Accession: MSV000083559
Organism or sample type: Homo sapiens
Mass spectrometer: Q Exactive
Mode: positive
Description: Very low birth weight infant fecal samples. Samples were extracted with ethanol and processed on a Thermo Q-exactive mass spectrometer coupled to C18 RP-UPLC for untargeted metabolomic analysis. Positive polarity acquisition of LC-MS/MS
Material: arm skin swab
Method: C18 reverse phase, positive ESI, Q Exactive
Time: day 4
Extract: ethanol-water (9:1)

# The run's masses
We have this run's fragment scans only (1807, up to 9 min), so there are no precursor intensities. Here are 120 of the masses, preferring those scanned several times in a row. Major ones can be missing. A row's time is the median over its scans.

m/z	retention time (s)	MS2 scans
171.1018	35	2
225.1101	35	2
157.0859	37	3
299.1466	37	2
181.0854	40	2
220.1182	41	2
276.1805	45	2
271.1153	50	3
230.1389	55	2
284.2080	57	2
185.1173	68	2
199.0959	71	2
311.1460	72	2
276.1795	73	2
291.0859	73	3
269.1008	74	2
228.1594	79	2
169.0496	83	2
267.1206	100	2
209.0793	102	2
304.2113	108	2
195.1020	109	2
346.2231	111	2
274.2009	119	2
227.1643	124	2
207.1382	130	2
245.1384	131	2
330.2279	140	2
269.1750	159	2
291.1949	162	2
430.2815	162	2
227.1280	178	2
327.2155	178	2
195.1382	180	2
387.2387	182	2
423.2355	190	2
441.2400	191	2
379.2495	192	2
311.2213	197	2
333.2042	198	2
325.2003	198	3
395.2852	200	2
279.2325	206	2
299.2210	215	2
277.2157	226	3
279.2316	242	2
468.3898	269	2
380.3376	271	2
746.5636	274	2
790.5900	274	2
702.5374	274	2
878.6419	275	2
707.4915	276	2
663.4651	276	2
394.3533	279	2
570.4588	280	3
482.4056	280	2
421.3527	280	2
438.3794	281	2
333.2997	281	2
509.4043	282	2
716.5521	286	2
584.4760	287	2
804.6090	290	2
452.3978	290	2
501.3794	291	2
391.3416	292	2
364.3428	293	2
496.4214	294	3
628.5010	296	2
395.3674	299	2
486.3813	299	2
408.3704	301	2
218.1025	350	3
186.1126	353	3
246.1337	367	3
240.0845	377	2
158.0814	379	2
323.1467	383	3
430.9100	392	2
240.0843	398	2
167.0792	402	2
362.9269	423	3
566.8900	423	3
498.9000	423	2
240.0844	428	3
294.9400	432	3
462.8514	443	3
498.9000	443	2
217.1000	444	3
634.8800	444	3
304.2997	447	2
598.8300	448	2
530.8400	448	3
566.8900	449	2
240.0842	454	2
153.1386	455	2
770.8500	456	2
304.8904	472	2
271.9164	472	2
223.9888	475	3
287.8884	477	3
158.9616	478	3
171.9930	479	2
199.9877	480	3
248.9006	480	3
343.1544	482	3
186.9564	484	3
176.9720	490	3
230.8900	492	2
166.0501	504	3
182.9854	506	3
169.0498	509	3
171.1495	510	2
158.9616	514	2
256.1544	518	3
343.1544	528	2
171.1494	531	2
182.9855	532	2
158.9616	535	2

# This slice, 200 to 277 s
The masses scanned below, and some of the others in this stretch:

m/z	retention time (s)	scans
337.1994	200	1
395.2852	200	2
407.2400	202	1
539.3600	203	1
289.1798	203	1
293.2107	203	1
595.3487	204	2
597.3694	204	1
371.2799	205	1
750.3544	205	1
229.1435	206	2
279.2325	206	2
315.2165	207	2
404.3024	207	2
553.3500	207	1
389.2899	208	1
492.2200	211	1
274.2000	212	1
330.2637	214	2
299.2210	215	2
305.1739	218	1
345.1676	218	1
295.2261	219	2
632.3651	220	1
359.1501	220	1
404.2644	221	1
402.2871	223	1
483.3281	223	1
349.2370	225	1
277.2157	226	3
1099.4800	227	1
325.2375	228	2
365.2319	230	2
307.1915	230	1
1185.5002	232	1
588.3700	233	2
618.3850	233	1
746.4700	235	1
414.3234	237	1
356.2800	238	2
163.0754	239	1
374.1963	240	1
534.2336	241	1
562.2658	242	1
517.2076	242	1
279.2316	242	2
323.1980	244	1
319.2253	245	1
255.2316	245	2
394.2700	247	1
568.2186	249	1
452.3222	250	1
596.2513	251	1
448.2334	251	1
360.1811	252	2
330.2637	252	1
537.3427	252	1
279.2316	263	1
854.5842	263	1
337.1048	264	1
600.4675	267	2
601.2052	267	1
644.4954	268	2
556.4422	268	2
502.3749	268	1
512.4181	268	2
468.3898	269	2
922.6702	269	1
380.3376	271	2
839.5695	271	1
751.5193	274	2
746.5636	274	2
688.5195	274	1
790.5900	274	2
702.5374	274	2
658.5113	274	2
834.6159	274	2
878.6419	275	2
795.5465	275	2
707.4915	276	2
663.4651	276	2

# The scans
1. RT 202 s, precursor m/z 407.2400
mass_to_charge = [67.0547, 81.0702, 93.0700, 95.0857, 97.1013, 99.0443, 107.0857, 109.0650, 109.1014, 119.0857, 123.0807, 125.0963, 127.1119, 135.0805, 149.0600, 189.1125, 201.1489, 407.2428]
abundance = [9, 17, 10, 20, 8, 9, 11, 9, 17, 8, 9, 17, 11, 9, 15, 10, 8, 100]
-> Best formula C21H36O6 as [M+Na]+; not identified further.
Annotated peaks: 67.0547 C5H7+; 81.0702 C6H9+; 93.0700 C7H9+; 95.0857 C7H11+; 97.1013 C7H13+; 99.0443 C5H7O2+; 107.0857 C8H11+; 109.0650 C7H9O+; 109.1014 C8H13+; 119.0857 C9H11+; 127.1119 C8H15O+; 135.0805 C9H11O+; 149.0600 C9H9O2+; 189.1125 C9H17O4+; 201.1489 C11H21O3+; 407.2428 C21H36NaO6+ precursor

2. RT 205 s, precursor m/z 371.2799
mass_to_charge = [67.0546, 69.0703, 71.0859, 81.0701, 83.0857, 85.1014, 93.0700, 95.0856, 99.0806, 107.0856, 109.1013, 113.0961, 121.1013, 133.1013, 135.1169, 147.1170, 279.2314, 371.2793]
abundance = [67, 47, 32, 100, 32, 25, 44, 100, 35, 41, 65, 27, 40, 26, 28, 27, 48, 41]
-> The ion is C21H39O5+. (p = 0.99).
Annotated peaks: 67.0546 C5H7+; 69.0703 C5H9+; 71.0859 C5H11+; 81.0701 C6H9+; 83.0857 C6H11+; 85.1014 C6H13+; 93.0700 C7H9+; 95.0856 C7H11+; 99.0806 C6H11O+; 107.0856 C8H11+; 109.1013 C8H13+; 113.0961 C7H13O+; 133.1013 C10H13+; 135.1169 C10H15+; 147.1170 C11H15+; 279.2314 C18H31O2+ (loss of C3H8O3); 371.2793 C21H39O5+ precursor

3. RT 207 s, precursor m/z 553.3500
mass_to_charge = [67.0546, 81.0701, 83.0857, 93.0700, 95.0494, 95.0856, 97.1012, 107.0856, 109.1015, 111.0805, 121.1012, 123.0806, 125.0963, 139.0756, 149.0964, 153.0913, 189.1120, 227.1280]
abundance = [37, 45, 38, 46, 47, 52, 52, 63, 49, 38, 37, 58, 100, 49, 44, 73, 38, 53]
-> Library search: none. Candidate ion formulas, none certain: C27H54O9P+ 0.35; C34H49O6+ 0.17. Fragments with one fitting formula: 109.1015 C8H13+, 107.0856 C8H11+, 97.1012 C7H13+, 95.0856 C7H11+, 93.0700 C7H9+, 83.0857 C6H11+, 81.0701 C6H9+, 67.0546 C5H7+.

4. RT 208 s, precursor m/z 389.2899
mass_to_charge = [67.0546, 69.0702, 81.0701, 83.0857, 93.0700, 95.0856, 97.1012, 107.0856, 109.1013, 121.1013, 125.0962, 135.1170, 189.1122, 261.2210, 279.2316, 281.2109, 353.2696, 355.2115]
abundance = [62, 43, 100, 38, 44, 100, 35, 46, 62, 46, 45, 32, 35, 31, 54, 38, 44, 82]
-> A weak lead: MG 18:1;O2, C21H40O6, [M+H]+. (p = 0.51).
Annotated peaks: 67.0546 C5H7+; 69.0702 C5H9+; 81.0701 C6H9+; 83.0857 C6H11+; 93.0700 C7H9+; 95.0856 C7H11+; 97.1012 C7H13+; 107.0856 C8H11+; 109.1013 C8H13+; 135.1170 C10H15+; 189.1122 C9H17O4+; 261.2210 C18H29O+; 279.2316 C18H31O2+; 353.2696 C21H37O4+ (loss of 2 H2O)

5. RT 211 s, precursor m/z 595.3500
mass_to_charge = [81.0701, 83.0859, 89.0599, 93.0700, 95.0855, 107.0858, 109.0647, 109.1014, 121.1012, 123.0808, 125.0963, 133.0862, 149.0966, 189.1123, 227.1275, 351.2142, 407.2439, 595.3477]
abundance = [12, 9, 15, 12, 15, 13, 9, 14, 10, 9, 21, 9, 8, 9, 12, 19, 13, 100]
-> Tentative composition C32H51O10+. A better scan would help confirm this. (p = 0.59).
Annotated peaks: 81.0701 C6H9+; 83.0859 C6H11+; 89.0599 C4H9O2+; 93.0700 C7H9+; 95.0855 C7H11+; 107.0858 C8H11+; 109.0647 C7H9O+; 109.1014 C8H13+; 133.0862 C6H13O3+; 149.0966 C10H13O+; 189.1123 C9H17O4+; 227.1275 C12H19O4+; 407.2439 C23H35O6+; 595.3477 C32H51O10+ precursor

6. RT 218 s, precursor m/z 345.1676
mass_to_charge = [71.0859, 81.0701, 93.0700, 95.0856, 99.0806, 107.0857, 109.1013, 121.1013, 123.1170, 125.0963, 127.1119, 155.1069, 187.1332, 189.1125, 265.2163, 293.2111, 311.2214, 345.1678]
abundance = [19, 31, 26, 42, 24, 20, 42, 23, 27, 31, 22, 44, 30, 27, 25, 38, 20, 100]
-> Likely formula C18H26O5 ([M+Na]+, ion C18H26NaO5+). This ion alone may not settle the call. (p = 0.85).
Annotated peaks: 71.0859 C5H11+; 81.0701 C6H9+; 93.0700 C7H9+; 95.0856 C7H11+; 99.0806 C6H11O+; 107.0857 C8H11+; 109.1013 C8H13+; 123.1170 C9H15+; 127.1119 C8H15O+; 155.1069 C9H15O2+; 187.1332 C10H19O3+; 189.1125 C9H17O4+; 345.1678 C18H26NaO5+ precursor

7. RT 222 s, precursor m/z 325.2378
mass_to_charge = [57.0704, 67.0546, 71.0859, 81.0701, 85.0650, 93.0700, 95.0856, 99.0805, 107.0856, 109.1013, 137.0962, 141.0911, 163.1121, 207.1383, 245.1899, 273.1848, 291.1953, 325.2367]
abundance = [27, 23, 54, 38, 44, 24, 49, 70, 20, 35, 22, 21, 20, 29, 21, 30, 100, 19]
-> Tentative composition C19H33O4+. (p = 0.81).
Annotated peaks: 57.0704 C4H9+; 67.0546 C5H7+; 71.0859 C5H11+; 81.0701 C6H9+; 85.0650 C5H9O+; 93.0700 C7H9+; 95.0856 C7H11+; 99.0805 C6H11O+; 107.0856 C8H11+; 109.1013 C8H13+; 137.0962 C9H13O+; 141.0911 C8H13O2+; 163.1121 C11H15O+; 207.1383 C13H19O2+; 245.1899 C17H25O+; 273.1848 C18H25O2+; 291.1953 C18H27O3+; 325.2367 C19H33O4+ precursor

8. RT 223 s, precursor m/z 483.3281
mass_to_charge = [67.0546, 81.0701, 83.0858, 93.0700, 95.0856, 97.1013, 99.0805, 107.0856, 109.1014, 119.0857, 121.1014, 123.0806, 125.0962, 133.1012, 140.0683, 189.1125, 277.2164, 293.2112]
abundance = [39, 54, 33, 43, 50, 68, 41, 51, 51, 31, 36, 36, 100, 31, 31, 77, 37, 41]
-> Tentative composition C27H47O7+. This spectrum alone may not be enough to confirm it. (p = 0.52).
Annotated peaks: 67.0546 C5H7+; 81.0701 C6H9+; 83.0858 C6H11+; 93.0700 C7H9+; 95.0856 C7H11+; 97.1013 C7H13+; 99.0805 C6H11O+; 107.0856 C8H11+; 109.1014 C8H13+; 119.0857 C9H11+; 133.1012 C10H13+; 189.1125 C9H17O4+; 277.2164 C18H29O2+; 293.2112 C18H29O3+

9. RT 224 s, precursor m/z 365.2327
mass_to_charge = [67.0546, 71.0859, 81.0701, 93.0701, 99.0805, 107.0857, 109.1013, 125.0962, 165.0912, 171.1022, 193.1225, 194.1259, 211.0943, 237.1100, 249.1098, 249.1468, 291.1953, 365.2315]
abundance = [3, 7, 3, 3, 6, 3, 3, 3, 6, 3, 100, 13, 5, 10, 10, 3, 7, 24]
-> Tentative composition C21H33O5+. A better scan would help confirm this. (p = 0.82).
Annotated peaks: 71.0859 C5H11+; 99.0805 C6H11O+; 165.0912 C10H13O2+; 193.1225 C12H17O2+; 291.1953 C18H27O3+ (loss of C3H6O2); 365.2315 C21H33O5+ precursor

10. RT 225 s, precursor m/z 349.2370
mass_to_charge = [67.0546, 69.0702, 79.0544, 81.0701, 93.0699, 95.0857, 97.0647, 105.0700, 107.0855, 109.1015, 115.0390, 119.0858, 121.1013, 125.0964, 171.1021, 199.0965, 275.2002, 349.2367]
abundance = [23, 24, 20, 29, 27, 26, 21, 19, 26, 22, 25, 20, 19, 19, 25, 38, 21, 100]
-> The ion is C21H33O4+. (p = 0.99).
Annotated peaks: 67.0546 C5H7+; 69.0702 C5H9+; 79.0544 C6H7+; 81.0701 C6H9+; 93.0699 C7H9+; 95.0857 C7H11+; 97.0647 C6H9O+; 105.0700 C8H9+; 107.0855 C8H11+; 109.1015 C8H13+; 115.0390 C5H7O3+; 119.0858 C9H11+; 171.1021 C9H15O3+; 199.0965 C10H15O4+; 275.2002 C18H27O2+ (loss of C3H6O2); 349.2367 C21H33O4+ precursor

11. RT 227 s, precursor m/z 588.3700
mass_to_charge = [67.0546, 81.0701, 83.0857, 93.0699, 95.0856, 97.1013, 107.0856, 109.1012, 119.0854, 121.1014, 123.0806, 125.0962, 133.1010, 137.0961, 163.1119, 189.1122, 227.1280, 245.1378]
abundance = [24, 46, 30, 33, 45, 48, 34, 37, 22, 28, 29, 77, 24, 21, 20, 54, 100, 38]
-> Likely formula C30H50O10 ([M+NH4]+, ion C30H54NO10+). (p = 0.82).
Annotated peaks: 67.0546 C5H7+; 81.0701 C6H9+; 83.0857 C6H11+; 93.0699 C7H9+; 95.0856 C7H11+; 97.1013 C7H13+; 107.0856 C8H11+; 109.1012 C8H13+; 119.0854 C9H11+; 133.1010 C10H13+; 137.0961 C9H13O+; 163.1119 C11H15O+; 189.1122 C9H17O4+; 227.1280 C12H19O4+; 245.1378 C12H21O5+

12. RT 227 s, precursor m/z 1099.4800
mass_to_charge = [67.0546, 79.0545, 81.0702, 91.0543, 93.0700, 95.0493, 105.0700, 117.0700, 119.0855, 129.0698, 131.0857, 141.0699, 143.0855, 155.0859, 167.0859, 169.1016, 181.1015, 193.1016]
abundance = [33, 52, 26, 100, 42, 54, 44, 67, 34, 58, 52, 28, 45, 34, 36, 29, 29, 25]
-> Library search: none. Formula: undetermined. Fragments with one fitting formula: 169.1016 C13H13+, 155.0859 C12H11+, 143.0855 C11H11+, 141.0699 C11H9+, 131.0857 C10H11+, 129.0698 C10H9+, 119.0855 C9H11+, 117.0700 C9H9+, 105.0700 C8H9+, 93.0700 C7H9+, 91.0543 C7H7+, 81.0702 C6H9+, 79.0545 C6H7+, 67.0546 C5H7+. Often a marker: 91.0543 (benzyl or tropylium); isomers are possible.

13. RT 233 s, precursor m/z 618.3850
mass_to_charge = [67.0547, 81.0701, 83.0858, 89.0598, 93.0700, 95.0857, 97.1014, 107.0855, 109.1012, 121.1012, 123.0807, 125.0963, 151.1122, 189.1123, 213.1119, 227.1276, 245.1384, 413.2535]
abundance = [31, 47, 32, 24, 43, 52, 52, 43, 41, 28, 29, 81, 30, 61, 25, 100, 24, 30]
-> Tentative composition C31H56NO11+.
Annotated peaks: 67.0547 C5H7+; 81.0701 C6H9+; 83.0858 C6H11+; 89.0598 C4H9O2+; 93.0700 C7H9+; 95.0857 C7H11+; 97.1014 C7H13+; 107.0855 C8H11+; 109.1012 C8H13+; 151.1122 C10H15O+; 189.1123 C9H17O4+; 213.1119 C11H17O4+; 227.1276 C12H19O4+; 245.1384 C12H21O5+; 413.2535 C22H37O7+

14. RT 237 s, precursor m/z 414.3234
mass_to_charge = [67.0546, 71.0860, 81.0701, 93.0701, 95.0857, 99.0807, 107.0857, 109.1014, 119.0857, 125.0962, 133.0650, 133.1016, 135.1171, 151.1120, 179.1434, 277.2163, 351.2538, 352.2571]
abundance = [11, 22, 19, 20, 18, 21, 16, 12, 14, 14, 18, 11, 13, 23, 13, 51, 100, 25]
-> Likely formula C23H40O5 ([M+NH4]+, ion C23H44NO5+). (p = 0.93).
Annotated peaks: 67.0546 C5H7+; 71.0860 C5H11+; 81.0701 C6H9+; 93.0701 C7H9+; 95.0857 C7H11+; 99.0807 C6H11O+; 107.0857 C8H11+; 109.1014 C8H13+; 119.0857 C9H11+; 133.0650 C9H9O+; 133.1016 C10H13+; 135.1171 C10H15+; 151.1120 C10H15O+; 179.1434 C12H19O+; 351.2538 C21H35O4+

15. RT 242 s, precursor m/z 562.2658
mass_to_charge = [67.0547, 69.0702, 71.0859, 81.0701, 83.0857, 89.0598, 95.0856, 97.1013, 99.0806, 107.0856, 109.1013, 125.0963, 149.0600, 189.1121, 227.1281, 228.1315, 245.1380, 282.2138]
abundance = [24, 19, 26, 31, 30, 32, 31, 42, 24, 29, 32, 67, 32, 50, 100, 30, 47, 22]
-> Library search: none. Formula: undetermined. Fragments with one fitting formula: 109.1013 C8H13+, 107.0856 C8H11+, 97.1013 C7H13+, 95.0856 C7H11+, 89.0598 C4H9O2+, 83.0857 C6H11+, 81.0701 C6H9+, 71.0859 C5H11+, 69.0702 C5H9+, 67.0547 C5H7+. Often a marker: 89.0598 (polyethylene glycol unit); isomers are possible.

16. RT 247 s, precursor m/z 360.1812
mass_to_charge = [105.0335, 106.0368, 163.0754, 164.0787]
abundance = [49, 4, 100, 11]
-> Tentatively Di(propylene glycol) dibenzoate, CC(COCC(C)OC(=O)c1ccccc1)OC(=O)c1ccccc1 (C20H22O5, [M+NH4]+). (p = 0.63). Class: Benzene and substituted derivatives.
Annotated peaks: 105.0335 C7H5O+; 163.0754 C10H11O2+
Chance of each structure for C20H22O5 [M+NH4]+: Di(propylene glycol) dibenzoate, CC(COCC(C)OC(=O)c1ccccc1)OC(=O)c1ccccc1 (0.63); 2-(2-benzoyloxypropoxy)propyl benzoate, CC(COC(=O)c1ccccc1)OCC(C)OC(=O)c1ccccc1 (0.14); 2-(1-benzoyloxypropan-2-yloxy)propyl benzoate, CC(COC(=O)c1ccccc1)OC(C)COC(=O)c1ccccc1 (0.06); 3-(3-benzoyloxypropoxy)propyl benzoate, O=C(OCCCOCCCOC(=O)c1ccccc1)c1ccccc1 (0.04); none of these (0.13)

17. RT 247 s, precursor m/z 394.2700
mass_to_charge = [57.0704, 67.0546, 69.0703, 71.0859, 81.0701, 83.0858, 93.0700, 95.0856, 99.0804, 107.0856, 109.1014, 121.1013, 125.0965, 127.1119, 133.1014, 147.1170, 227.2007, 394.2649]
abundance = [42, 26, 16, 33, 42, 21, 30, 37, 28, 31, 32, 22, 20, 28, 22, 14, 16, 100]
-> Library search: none. Candidate ion formulas, none certain: C21H36N3O4+ 0.49. Fragments with one fitting formula: 147.1170 C11H15+, 133.1014 C10H13+, 109.1014 C8H13+, 107.0856 C8H11+, 95.0856 C7H11+, 93.0700 C7H9+, 83.0858 C6H11+, 81.0701 C6H9+, 71.0859 C5H11+, 69.0703 C5H9+, 67.0546 C5H7+, 57.0704 C4H9+.

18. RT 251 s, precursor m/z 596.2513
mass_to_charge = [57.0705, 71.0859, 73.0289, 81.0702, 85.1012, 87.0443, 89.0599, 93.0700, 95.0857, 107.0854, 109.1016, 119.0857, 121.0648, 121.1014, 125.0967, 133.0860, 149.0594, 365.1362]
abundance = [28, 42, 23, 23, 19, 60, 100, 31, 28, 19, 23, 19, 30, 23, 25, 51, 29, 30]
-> Tentative composition C32H38NO10+. This spectrum alone may not be enough to confirm it. (p = 0.55).
Annotated peaks: 57.0705 C4H9+; 71.0859 C5H11+; 73.0289 C3H5O2+; 81.0702 C6H9+; 85.1012 C6H13+; 87.0443 C4H7O2+; 89.0599 C4H9O2+; 93.0700 C7H9+; 95.0857 C7H11+; 107.0854 C8H11+; 109.1016 C8H13+; 119.0857 C9H11+; 121.0648 C8H9O+; 133.0860 C6H13O3+; 149.0594 C9H9O2+; 365.1362 C22H21O5+

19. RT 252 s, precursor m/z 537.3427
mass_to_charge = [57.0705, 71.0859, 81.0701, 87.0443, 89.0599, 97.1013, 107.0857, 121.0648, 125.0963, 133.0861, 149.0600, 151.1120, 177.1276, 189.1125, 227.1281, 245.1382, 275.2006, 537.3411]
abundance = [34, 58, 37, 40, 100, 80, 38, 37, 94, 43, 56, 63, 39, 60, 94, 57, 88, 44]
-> Tentative composition C30H49O8+. A better scan would help confirm this. (p = 0.90).
Annotated peaks: 57.0705 C4H9+; 71.0859 C5H11+; 81.0701 C6H9+; 87.0443 C4H7O2+; 97.1013 C7H13+; 107.0857 C8H11+; 121.0648 C8H9O+; 149.0600 C9H9O2+; 151.1120 C10H15O+; 177.1276 C12H17O+; 189.1125 C9H17O4+; 227.1281 C12H19O4+; 245.1382 C12H21O5+; 275.2006 C18H27O2+; 537.3411 C30H49O8+ precursor

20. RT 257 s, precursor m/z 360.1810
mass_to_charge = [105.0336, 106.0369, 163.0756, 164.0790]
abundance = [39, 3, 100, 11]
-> Tentatively Di(propylene glycol) dibenzoate, CC(COCC(C)OC(=O)c1ccccc1)OC(=O)c1ccccc1 (C20H22O5, [M+NH4]+). (p = 0.63).
Annotated peaks: 105.0336 C7H5O+; 163.0756 C10H11O2+
Chance of each structure for C20H22O5 [M+NH4]+: Di(propylene glycol) dibenzoate, CC(COCC(C)OC(=O)c1ccccc1)OC(=O)c1ccccc1 (0.63); 2-(2-benzoyloxypropoxy)propyl benzoate, CC(COC(=O)c1ccccc1)OCC(C)OC(=O)c1ccccc1 (0.14); 2-(1-benzoyloxypropan-2-yloxy)propyl benzoate, CC(COC(=O)c1ccccc1)OC(C)COC(=O)c1ccccc1 (0.06); 3-(3-benzoyloxypropoxy)propyl benzoate, O=C(OCCCOCCCOC(=O)c1ccccc1)c1ccccc1 (0.04); none of these (0.13)

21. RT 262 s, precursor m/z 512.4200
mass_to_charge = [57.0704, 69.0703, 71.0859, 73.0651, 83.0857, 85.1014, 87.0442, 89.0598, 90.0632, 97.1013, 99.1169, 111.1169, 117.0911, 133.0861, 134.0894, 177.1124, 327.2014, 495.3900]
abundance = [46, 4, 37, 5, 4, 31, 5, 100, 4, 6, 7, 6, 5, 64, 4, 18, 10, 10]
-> [M+NH4]+ of C26H54O8; a weak lead is Dodecylheptaglycol, CCCCCCCCCCCCOCCOCCOCCOCCOCCOCCOCCO or something close to it. (p = 0.54). Class: Organooxygen compounds.
Annotated peaks: 57.0704 C4H9+; 69.0703 C5H9+; 71.0859 C5H11+; 73.0651 C4H9O+; 85.1014 C6H13+; 87.0442 C4H7O2+; 89.0598 C4H9O2+; 97.1013 C7H13+; 99.1169 C7H15+; 111.1169 C8H15+; 117.0911 C6H13O2+; 133.0861 C6H13O3+; 177.1124 C8H17O4+; 327.2014 C14H31O8+; 495.3900 C26H55O8+ (loss of NH3)

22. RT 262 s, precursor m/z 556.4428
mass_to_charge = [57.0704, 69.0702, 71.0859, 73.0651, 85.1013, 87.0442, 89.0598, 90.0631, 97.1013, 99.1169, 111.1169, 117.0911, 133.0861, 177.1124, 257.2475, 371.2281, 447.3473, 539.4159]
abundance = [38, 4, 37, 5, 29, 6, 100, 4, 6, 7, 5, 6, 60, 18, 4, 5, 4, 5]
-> Likely Octaethylene glycol monododecyl ether, CCCCCCCCCCCCOCCOCCOCCOCCOCCOCCOCCOCCO or a close isomer (C28H58O9, [M+NH4]+). (p = 0.74).
Annotated peaks: 57.0704 C4H9+; 69.0702 C5H9+; 71.0859 C5H11+; 73.0651 C4H9O+; 85.1013 C6H13+; 87.0442 C4H7O2+; 89.0598 C4H9O2+; 97.1013 C7H13+; 99.1169 C7H15+; 111.1169 C8H15+; 117.0911 C6H13O2+; 133.0861 C6H13O3+; 177.1124 C8H17O4+; 371.2281 C16H35O9+; 539.4159 C28H59O9+ (loss of NH3)

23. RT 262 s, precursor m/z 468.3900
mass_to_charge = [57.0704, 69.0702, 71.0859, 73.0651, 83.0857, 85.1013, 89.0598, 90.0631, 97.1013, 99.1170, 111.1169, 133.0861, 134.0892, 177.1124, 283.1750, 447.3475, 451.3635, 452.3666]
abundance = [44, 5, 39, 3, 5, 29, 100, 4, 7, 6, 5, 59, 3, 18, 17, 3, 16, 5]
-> [M+NH4]+ of C24H50O7; a weak lead is Hexaethylene glycol monododecyl ether, CCCCCCCCCCCCOCCOCCOCCOCCOCCOCCO or something close to it. (p = 0.57). Class: Organooxygen compounds.
Annotated peaks: 57.0704 C4H9+; 69.0702 C5H9+; 71.0859 C5H11+; 83.0857 C6H11+; 85.1013 C6H13+; 97.1013 C7H13+; 99.1170 C7H15+; 111.1169 C8H15+; 283.1750 C12H27O7+; 451.3635 C24H51O7+ (loss of NH3)

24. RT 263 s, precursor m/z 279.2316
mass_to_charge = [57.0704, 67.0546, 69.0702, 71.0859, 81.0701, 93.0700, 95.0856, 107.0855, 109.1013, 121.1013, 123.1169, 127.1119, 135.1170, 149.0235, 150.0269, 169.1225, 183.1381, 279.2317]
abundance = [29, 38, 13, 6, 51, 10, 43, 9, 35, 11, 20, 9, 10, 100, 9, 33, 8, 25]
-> The ion is C18H31O2+. (p = 1.00). Class: Fatty Acyls.
Annotated peaks: 57.0704 C4H9+; 67.0546 C5H7+; 69.0702 C5H9+; 71.0859 C5H11+; 81.0701 C6H9+; 93.0700 C7H9+; 95.0856 C7H11+; 107.0855 C8H11+; 109.1013 C8H13+; 123.1169 C9H15+; 127.1119 C8H15O+; 135.1170 C10H15+; 169.1225 C10H17O2+; 183.1381 C11H19O2+ (loss of C7H12); 279.2317 C18H31O2+ precursor

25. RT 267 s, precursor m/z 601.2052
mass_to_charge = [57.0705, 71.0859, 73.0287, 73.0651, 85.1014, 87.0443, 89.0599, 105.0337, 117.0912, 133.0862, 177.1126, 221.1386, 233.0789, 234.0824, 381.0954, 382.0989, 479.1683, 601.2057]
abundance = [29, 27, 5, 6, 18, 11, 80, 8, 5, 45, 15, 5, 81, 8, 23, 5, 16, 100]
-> Likely formula C32H34O10 ([M+Na]+, ion C32H34NaO10+). This ion alone may not settle the call. (p = 0.84).
Annotated peaks: 57.0705 C4H9+; 71.0859 C5H11+; 73.0287 C3H5O2+; 73.0651 C4H9O+; 85.1014 C6H13+; 87.0443 C4H7O2+; 89.0599 C4H9O2+; 105.0337 C7H5O+; 117.0912 C6H13O2+; 133.0862 C6H13O3+; 177.1126 C8H17O4+; 221.1386 C10H21O5+; 233.0789 C11H14NaO4+; 601.2057 C32H34NaO10+ precursor

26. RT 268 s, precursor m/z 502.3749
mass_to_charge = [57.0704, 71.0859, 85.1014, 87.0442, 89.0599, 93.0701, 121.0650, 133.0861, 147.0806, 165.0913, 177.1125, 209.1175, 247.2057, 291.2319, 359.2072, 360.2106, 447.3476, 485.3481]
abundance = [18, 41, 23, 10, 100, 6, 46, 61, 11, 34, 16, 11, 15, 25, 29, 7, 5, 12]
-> Likely formula C27H48O7 ([M+NH4]+, ion C27H52NO7+). (p = 0.97). Class: Benzene and substituted derivatives.
Annotated peaks: 57.0704 C4H9+; 71.0859 C5H11+; 85.1014 C6H13+; 87.0442 C4H7O2+; 93.0701 C7H9+; 121.0650 C8H9O+; 147.0806 C10H11O+; 165.0913 C10H13O2+; 209.1175 C12H17O3+; 247.2057 C17H27O+; 359.2072 C18H31O7+; 485.3481 C27H49O7+ (loss of NH3)
Chance of each structure for C27H48O7 [M+NH4]+: CCCCCCC(C)(C)c1ccc(OCCOCCOCCOCCOCCOCCO)cc1 (0.21); CCCCCCCCCc1ccc(OCCOCCOCCOCCOCCOCCO)cc1 (0.14); none of these (0.65)

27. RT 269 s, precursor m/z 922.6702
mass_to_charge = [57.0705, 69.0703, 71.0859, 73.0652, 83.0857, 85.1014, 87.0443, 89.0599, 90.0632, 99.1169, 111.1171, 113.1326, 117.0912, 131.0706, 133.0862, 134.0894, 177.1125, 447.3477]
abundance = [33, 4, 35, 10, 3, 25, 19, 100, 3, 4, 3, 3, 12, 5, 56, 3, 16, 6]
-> [M+NH4]+ of C45H92O17; a weak lead is CCCCCCCCCCCCCOCCOCCOCCOCCOCCOCCOCCOCCOCCOCCOCCOCCOCCOCCOCCOCCO or something close to it. (p = 0.51).
Annotated peaks: 57.0705 C4H9+; 69.0703 C5H9+; 71.0859 C5H11+; 73.0652 C4H9O+; 85.1014 C6H13+; 87.0443 C4H7O2+; 89.0599 C4H9O2+; 117.0912 C6H13O2+; 131.0706 C6H11O3+; 133.0862 C6H13O3+; 177.1125 C8H17O4+; 447.3477 C28H47O4+
Chance of each structure for C45H92O17 [M+NH4]+: CCCCCCCCCCCCCOCCOCCOCCOCCOCCOCCOCCOCCOCCOCCOCCOCCOCCOCCOCCOCCO (0.33); CC(C)CCCCCCCCCCOCCOCCOCCOCCOCCOCCOCCOCCOCCOCCOCCOCCOCCOCCOCCOCCO (0.09); none of these (0.58)

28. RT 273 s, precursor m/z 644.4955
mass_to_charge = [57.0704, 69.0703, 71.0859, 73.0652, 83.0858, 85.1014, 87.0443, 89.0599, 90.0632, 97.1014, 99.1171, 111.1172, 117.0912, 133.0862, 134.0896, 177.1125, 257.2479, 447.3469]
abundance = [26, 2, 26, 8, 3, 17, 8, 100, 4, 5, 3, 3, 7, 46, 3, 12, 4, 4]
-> [M+NH4]+ of C32H66O11; a weak lead is CCCCCCCCCCCCOCCOCCOCCOCCOCCOCCOCCOCCOCCOCCO or something close to it. (p = 0.54). Class: Organooxygen compounds.
Annotated peaks: 57.0704 C4H9+; 71.0859 C5H11+; 73.0652 C4H9O+; 85.1014 C6H13+; 87.0443 C4H7O2+; 89.0599 C4H9O2+; 97.1014 C7H13+; 117.0912 C6H13O2+; 133.0862 C6H13O3+; 177.1125 C8H17O4+; 257.2479 C16H33O2+

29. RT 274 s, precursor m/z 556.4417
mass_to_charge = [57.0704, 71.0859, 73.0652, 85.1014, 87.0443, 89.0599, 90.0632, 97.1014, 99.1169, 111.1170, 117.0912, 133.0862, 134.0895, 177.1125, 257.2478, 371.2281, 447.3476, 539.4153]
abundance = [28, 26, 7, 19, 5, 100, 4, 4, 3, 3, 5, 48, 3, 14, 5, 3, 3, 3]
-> Likely Octaethylene glycol monododecyl ether, CCCCCCCCCCCCOCCOCCOCCOCCOCCOCCOCCOCCO or a close isomer (C28H58O9, [M+NH4]+). (p = 0.74). Class: Organooxygen compounds.
Annotated peaks: 57.0704 C4H9+; 71.0859 C5H11+; 73.0652 C4H9O+; 85.1014 C6H13+; 87.0443 C4H7O2+; 89.0599 C4H9O2+; 117.0912 C6H13O2+; 133.0862 C6H13O3+; 177.1125 C8H17O4+; 257.2478 C16H33O2+

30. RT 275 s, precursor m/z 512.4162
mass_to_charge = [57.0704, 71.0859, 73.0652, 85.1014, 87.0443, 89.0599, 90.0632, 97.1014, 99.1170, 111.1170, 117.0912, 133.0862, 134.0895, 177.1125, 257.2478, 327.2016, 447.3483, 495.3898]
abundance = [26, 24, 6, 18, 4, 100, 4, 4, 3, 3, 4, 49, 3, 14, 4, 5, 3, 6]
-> [M+NH4]+ of C26H54O8; a weak lead is Dodecylheptaglycol, CCCCCCCCCCCCOCCOCCOCCOCCOCCOCCOCCO or something close to it. (p = 0.54). Class: Organooxygen compounds.
Annotated peaks: 57.0704 C4H9+; 71.0859 C5H11+; 73.0652 C4H9O+; 85.1014 C6H13+; 87.0443 C4H7O2+; 89.0599 C4H9O2+; 117.0912 C6H13O2+; 133.0862 C6H13O3+; 177.1125 C8H17O4+; 257.2478 C16H33O2+; 327.2016 C14H31O8+; 495.3898 C26H55O8+ (loss of NH3)

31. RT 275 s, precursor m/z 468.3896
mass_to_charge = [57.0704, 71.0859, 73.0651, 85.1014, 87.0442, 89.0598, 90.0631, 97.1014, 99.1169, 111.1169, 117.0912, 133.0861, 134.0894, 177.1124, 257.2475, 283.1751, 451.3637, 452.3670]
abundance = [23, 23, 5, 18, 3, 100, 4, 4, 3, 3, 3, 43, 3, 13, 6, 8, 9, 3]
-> [M+NH4]+ of C24H50O7; a weak lead is Hexaethylene glycol monododecyl ether, CCCCCCCCCCCCOCCOCCOCCOCCOCCOCCO or something close to it. (p = 0.57). Class: Organooxygen compounds.
Annotated peaks: 57.0704 C4H9+; 71.0859 C5H11+; 73.0651 C4H9O+; 85.1014 C6H13+; 257.2475 C16H33O2+; 283.1751 C12H27O7+; 451.3637 C24H51O7+ (loss of NH3)

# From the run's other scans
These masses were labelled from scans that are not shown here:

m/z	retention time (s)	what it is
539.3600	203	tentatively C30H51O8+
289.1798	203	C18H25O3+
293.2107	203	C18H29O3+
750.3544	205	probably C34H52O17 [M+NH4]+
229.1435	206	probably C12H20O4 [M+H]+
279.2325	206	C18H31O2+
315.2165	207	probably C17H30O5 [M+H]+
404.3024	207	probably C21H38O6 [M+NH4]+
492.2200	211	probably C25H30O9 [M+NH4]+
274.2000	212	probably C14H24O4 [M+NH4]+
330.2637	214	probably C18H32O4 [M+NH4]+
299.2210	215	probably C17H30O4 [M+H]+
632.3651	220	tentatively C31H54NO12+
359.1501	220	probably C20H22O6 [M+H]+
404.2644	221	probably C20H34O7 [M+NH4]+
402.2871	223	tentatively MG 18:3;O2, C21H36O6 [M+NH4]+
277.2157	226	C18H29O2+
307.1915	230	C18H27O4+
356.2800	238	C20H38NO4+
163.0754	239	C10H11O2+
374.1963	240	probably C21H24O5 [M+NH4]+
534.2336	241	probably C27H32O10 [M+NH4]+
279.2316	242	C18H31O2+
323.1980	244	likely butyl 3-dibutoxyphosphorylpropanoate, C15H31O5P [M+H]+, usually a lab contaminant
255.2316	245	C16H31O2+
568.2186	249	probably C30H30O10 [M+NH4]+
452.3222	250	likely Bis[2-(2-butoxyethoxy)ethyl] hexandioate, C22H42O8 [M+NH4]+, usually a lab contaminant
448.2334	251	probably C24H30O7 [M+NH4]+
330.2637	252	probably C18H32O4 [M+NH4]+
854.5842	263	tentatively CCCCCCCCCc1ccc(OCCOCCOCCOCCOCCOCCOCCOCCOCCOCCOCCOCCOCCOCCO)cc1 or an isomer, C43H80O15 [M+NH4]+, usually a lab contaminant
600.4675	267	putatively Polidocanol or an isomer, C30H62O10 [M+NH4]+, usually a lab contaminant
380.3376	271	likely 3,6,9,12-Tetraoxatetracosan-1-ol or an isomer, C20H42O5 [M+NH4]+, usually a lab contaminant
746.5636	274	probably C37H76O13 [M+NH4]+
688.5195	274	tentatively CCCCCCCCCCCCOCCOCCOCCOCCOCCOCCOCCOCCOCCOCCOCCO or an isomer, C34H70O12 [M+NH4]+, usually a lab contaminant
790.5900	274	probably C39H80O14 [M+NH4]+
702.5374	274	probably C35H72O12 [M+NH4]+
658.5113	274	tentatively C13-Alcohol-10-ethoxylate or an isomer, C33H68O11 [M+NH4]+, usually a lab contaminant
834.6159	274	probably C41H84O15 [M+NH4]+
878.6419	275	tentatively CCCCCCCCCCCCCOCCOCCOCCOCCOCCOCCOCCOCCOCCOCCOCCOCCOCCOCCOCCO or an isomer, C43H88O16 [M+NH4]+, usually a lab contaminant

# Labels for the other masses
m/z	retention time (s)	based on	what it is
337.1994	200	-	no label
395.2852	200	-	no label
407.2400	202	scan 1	probably C21H36O6 [M+Na]+
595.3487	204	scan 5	tentatively C32H51O10+
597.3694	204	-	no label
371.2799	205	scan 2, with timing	probably [M+H-H2O]+ of the molecule that gives 389.2899 (tentatively MG 18:1;O2)
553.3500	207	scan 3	no label
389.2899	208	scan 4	tentatively MG 18:1;O2, C21H40O6 [M+H]+
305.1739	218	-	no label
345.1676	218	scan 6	probably C18H26O5 [M+Na]+
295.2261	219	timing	probably [M+H-H2O]+ of the molecule that gives 330.2637 (C18H32O4)
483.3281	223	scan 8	tentatively C27H47O7+
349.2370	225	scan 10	C21H33O4+
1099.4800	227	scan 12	no label
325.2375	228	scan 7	tentatively C19H33O4+
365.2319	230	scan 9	tentatively C21H33O5+
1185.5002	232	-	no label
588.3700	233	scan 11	probably C30H50O10 [M+NH4]+
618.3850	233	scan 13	tentatively C31H56NO11+
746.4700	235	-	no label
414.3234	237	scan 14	probably C23H40O5 [M+NH4]+
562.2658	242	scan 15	no label
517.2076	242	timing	probably [M+H]+ of the molecule that gives 534.2336 (C27H32O10)
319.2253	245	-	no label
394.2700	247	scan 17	no label
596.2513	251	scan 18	tentatively C32H38NO10+
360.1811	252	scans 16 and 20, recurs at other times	tentatively Di(propylene glycol) dibenzoate, C20H22O5 [M+NH4]+, usually a lab contaminant (perhaps background, or a peak's tail)
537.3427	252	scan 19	tentatively C30H49O8+
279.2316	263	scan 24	C18H31O2+
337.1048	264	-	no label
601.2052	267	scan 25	probably C32H34O10 [M+Na]+
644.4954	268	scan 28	tentatively CCCCCCCCCCCCOCCOCCOCCOCCOCCOCCOCCOCCOCCOCCO or an isomer, C32H66O11 [M+NH4]+, usually a lab contaminant
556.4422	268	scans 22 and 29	likely Octaethylene glycol monododecyl ether or an isomer, C28H58O9 [M+NH4]+, usually a lab contaminant
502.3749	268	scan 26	probably C27H48O7 [M+NH4]+, in a PEG-type series, so probably a contaminant
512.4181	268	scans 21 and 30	tentatively Dodecylheptaglycol or an isomer, C26H54O8 [M+NH4]+, usually a lab contaminant
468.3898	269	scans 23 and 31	tentatively Hexaethylene glycol monododecyl ether or an isomer, C24H50O7 [M+NH4]+, usually a lab contaminant
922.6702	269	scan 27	tentatively CCCCCCCCCCCCCOCCOCCOCCOCCOCCOCCOCCOCCOCCOCCOCCOCCOCCOCCOCCOCCO or an isomer, C45H92O17 [M+NH4]+, usually a lab contaminant
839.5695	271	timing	probably [M+Na]+ of the molecule that gives 834.6159 (C41H84O15)
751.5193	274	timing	probably [M+Na]+ of the molecule that gives 746.5636 (C37H76O13)
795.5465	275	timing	probably [M+Na]+ of the molecule that gives 790.5900 (C39H80O14)
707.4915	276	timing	probably [M+Na]+ of the molecule that gives 702.5374 (C35H72O12)
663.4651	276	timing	probably [M+Na]+ of the molecule that gives 658.5113 (tentatively C13-Alcohol-10-ethoxylate or an isomer), usually a lab contaminant

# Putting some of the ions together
- At 208 s, 2 masses probably come from one molecule, tentatively MG 18:1;O2 (C21H40O6): 389.2899 [M+H]+ and 371.2799 [M+H-H2O]+.
- At 214 s, 2 masses probably come from one molecule, C18H32O4: 330.2637 [M+NH4]+ and 295.2261 [M+H-H2O]+.
- At 241 s, 2 masses probably come from one molecule, C27H32O10: 534.2336 [M+NH4]+ and 517.2076 [M+H]+.
- At 274 s, 2 masses probably come from one molecule, C37H76O13: 746.5636 [M+NH4]+ and 751.5193 [M+Na]+.
- At 274 s, 2 masses probably come from one molecule, C39H80O14: 790.5900 [M+NH4]+ and 795.5465 [M+Na]+.
- At 274 s, 2 masses probably come from one molecule, C35H72O12: 702.5374 [M+NH4]+ and 707.4915 [M+Na]+.
- At 274 s, 2 masses probably come from one molecule, tentatively C13-Alcohol-10-ethoxylate or an isomer (C33H68O11), usually a lab contaminant: 658.5113 [M+NH4]+ and 663.4651 [M+Na]+.
- At 274 s, 2 masses probably come from one molecule, C41H84O15: 834.6159 [M+NH4]+ and 839.5695 [M+Na]+.